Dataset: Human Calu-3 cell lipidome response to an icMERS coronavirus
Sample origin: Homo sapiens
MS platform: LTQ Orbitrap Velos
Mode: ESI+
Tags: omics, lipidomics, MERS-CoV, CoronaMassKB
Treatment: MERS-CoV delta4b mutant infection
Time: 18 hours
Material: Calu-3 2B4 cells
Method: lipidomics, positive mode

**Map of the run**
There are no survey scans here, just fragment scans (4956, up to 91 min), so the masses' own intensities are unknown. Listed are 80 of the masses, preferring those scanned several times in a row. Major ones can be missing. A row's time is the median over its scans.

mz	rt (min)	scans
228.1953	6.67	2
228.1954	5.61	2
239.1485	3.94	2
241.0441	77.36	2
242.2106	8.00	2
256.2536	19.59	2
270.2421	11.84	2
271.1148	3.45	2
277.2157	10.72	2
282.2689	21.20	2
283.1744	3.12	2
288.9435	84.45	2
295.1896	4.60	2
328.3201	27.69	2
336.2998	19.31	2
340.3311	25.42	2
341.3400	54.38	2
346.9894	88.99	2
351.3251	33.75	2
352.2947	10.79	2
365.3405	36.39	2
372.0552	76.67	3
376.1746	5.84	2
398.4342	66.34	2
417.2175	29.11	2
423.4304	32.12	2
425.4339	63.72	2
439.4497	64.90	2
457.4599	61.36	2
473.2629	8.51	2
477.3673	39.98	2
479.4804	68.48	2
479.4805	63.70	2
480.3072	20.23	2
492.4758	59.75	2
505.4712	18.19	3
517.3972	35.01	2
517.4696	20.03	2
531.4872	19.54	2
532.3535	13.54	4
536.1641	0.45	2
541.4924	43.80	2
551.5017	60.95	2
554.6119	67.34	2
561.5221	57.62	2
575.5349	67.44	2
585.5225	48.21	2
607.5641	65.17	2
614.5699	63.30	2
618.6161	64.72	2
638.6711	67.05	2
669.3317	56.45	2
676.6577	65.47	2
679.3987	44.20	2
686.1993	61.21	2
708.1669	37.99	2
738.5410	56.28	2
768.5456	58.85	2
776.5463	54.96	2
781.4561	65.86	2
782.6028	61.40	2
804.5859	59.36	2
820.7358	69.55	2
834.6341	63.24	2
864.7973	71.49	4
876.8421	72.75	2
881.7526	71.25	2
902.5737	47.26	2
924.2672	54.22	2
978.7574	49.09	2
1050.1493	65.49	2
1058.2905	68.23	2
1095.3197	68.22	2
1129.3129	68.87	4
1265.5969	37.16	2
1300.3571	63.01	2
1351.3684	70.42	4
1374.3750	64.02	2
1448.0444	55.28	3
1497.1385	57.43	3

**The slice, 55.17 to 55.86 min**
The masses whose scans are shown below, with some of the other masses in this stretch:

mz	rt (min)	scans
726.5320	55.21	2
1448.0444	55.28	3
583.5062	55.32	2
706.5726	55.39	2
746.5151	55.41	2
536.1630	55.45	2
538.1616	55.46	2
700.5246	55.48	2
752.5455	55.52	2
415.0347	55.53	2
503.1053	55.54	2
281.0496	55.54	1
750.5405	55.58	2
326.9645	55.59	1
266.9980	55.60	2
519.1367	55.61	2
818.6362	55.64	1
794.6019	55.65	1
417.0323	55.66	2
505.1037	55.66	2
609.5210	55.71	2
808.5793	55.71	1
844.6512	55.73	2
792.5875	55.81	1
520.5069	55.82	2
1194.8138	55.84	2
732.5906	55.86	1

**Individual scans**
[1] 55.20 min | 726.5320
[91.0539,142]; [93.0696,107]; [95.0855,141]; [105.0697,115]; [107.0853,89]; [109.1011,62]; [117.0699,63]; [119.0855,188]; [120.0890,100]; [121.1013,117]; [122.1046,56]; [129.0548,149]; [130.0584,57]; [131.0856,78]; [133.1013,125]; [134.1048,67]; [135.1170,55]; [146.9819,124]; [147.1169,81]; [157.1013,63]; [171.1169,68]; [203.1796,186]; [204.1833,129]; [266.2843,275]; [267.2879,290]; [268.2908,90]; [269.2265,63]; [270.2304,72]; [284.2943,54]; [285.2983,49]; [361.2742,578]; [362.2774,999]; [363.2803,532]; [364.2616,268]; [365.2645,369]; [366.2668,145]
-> Tentative composition C41H75NO7P+. The selected precursor is its M+2 isotope peak. Estimated probability 0.54.

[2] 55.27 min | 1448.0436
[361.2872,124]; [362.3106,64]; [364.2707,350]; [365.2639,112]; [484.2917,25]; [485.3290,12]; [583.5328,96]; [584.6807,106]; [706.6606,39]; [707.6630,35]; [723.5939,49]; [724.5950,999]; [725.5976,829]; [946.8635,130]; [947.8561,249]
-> Tentative composition C82H149N2O14P2+. Another ion of the same compound would help confirm this. Much of the strong signal is not assigned to this ion.

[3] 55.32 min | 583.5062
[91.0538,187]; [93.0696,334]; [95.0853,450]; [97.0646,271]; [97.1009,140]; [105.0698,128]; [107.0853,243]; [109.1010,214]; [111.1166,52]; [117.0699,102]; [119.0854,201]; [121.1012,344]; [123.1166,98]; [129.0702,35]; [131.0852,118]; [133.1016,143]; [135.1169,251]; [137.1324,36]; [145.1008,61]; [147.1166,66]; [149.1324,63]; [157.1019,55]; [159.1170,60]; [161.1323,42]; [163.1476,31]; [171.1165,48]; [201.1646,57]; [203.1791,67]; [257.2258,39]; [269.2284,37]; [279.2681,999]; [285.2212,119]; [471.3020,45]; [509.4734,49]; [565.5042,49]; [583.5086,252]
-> Tentative composition C39H67O3+. Estimated probability 0.51.
Assigned peaks:
- 91.0538 C7H7+
- 93.0696 C7H9+
- 95.0853 C7H11+
- 97.0646 C6H9O+
- 97.1009 C7H13+
- 105.0698 C8H9+
- 107.0853 C8H11+
- 109.1010 C8H13+
- 111.1166 C8H15+
- 117.0699 C9H9+
- 119.0854 C9H11+
- 121.1012 C9H13+
- 123.1166 C9H15+
- 131.0852 C10H11+
- 133.1016 C10H13+
- 135.1169 C10H15+
- 145.1008 C11H13+
- 147.1166 C11H15+
- 149.1324 C11H17+
- 157.1019 C12H13+
- 159.1170 C12H15+
- 161.1323 C12H17+
- 171.1165 C13H15+
- 201.1646 C15H21+
- 203.1791 C15H23+
- 279.2681 C19H35O+
- 285.2212 C20H29O+
- 509.4734 C36H61O+ loss of C3H6O2
- 583.5086 C39H67O3+ precursor

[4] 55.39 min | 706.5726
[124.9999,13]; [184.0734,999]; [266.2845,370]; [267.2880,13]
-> Probably PC O-31:0, C39H80NO7P, as [M+H]+. Estimated probability 0.72.
Assigned peaks:
- 184.0734 C5H15NO4P+
- 266.2845 C18H36N+

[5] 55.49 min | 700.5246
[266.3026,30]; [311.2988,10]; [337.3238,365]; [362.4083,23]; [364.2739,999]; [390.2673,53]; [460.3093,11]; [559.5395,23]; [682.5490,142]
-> Composition C39H75NO7P+; not identified further. Estimated probability 0.97. Class: Glycerophospholipids. This scan alone may not settle the call.

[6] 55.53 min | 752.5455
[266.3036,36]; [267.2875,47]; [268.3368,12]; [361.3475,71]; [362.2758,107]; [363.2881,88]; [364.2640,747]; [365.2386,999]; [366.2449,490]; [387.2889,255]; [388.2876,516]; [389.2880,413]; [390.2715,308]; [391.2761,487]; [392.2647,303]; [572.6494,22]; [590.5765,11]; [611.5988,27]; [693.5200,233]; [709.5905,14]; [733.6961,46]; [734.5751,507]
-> Tentative composition C43H77NO7P+. The selected precursor is its M+2 isotope peak. Estimated probability 0.58.

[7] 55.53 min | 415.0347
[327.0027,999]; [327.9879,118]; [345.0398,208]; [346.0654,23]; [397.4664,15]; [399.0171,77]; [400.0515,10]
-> Likely inorganic or metal-containing ion. This scan alone may not settle the call. Estimated probability 0.78.

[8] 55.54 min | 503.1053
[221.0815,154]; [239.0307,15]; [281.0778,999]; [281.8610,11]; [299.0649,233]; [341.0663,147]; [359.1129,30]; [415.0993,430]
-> Likely siloxane background ion. This scan alone may not settle the call. Estimated probability 0.93.

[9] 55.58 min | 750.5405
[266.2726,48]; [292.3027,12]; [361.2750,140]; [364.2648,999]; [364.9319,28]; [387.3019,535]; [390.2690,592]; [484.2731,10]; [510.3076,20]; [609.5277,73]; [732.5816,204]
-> [M+H]+ of PE O-38:6, C43H76NO7P. Estimated probability 0.96.
Assigned peaks:
- 361.2750 C23H37O3+
- 364.2648 C25H34NO+
- 387.3019 C22H44O3P+

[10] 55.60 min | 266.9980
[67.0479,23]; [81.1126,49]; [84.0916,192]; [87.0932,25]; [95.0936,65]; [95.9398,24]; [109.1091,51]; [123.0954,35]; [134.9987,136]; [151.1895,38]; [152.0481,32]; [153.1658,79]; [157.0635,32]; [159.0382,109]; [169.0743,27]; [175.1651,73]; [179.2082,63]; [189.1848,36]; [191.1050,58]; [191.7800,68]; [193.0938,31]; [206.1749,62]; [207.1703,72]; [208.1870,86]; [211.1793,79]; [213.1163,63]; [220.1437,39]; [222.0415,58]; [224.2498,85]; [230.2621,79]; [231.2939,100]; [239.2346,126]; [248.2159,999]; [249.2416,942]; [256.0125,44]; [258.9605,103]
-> Likely inorganic or metal-containing ion. This scan alone may not settle the call. Estimated probability 0.78.

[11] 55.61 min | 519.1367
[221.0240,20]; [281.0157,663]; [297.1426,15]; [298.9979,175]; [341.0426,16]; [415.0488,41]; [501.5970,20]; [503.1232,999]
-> Likely siloxane background ion. This scan alone may not settle the call. Estimated probability 0.93.

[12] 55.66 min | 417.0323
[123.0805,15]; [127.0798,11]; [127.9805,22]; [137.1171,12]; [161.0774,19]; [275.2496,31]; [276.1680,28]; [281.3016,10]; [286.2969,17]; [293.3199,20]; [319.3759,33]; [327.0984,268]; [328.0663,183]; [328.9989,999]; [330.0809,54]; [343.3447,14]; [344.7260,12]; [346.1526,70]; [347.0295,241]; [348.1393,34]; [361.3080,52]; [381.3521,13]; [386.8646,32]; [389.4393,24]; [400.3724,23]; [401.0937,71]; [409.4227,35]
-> Likely inorganic or metal-containing ion. This scan alone may not settle the call. Estimated probability 0.78.

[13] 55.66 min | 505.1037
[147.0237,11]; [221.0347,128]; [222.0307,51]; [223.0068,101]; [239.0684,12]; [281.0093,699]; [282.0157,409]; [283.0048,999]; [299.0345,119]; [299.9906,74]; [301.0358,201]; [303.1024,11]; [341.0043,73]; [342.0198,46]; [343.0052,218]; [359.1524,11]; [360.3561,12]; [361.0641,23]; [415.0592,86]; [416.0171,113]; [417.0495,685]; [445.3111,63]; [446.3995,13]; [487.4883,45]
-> Likely siloxane background ion. This scan alone may not settle the call. Estimated probability 0.93.

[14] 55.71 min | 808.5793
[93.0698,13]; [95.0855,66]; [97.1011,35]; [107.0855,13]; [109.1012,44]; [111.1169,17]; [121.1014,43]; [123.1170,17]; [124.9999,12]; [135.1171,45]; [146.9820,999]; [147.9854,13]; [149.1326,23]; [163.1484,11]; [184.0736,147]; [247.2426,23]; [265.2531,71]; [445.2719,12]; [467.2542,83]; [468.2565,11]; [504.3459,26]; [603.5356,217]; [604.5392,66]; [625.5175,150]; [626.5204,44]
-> Tentative composition C44H84NNaO8P+. This scan alone may not settle the call. Estimated probability 0.90.
Assigned peaks:
- 95.0855 C7H11+
- 109.1012 C8H13+
- 121.1014 C9H13+
- 135.1171 C10H15+
- 146.9820 C2H5NaO4P+
- 265.2531 C18H33O+
- 467.2542 C23H41NaO6P+

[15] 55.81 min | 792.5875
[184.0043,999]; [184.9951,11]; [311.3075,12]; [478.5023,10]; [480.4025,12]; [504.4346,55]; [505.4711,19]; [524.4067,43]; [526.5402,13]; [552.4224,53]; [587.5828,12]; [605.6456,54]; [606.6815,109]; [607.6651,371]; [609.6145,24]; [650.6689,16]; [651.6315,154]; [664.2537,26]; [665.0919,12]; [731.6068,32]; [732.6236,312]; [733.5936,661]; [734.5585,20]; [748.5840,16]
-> Tentative composition C46H83NO7P+.

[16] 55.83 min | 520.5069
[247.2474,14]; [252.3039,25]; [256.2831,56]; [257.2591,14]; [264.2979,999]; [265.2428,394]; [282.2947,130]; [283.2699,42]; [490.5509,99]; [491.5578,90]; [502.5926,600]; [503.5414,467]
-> Composition C34H66NO2+; not identified further. This scan alone may not settle the call. Much of the strong signal is not assigned to this ion.

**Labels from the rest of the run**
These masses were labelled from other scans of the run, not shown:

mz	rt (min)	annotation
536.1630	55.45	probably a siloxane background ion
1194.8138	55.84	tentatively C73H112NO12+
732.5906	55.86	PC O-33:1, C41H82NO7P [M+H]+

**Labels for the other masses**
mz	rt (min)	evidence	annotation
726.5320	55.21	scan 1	perhaps an isotope peak of C41H75NO7P+
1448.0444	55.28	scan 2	tentatively C82H149N2O14P2+ (the spectrum may be mixed)
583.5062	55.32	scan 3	tentatively C39H67O3+
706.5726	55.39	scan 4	likely PC O-31:0, C39H80NO7P [M+H]+
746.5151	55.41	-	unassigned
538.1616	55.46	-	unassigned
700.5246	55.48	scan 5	probably C39H75NO7P+
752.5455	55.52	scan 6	perhaps an isotope peak of C43H77NO7P+
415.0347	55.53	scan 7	probably an inorganic or metal-containing ion
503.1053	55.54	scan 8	probably a siloxane background ion
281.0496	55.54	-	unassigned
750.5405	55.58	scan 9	PE O-38:6, C43H76NO7P [M+H]+
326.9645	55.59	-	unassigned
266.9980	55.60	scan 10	probably an inorganic or metal-containing ion
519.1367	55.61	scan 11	probably a siloxane background ion
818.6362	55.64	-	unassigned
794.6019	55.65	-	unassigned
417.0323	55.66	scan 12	probably an inorganic or metal-containing ion
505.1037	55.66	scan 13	probably a siloxane background ion
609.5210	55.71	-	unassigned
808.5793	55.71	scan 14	tentatively C44H84NNaO8P+
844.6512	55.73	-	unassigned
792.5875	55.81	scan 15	tentatively C46H83NO7P+
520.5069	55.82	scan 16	probably C34H66NO2+ (the spectrum may be mixed)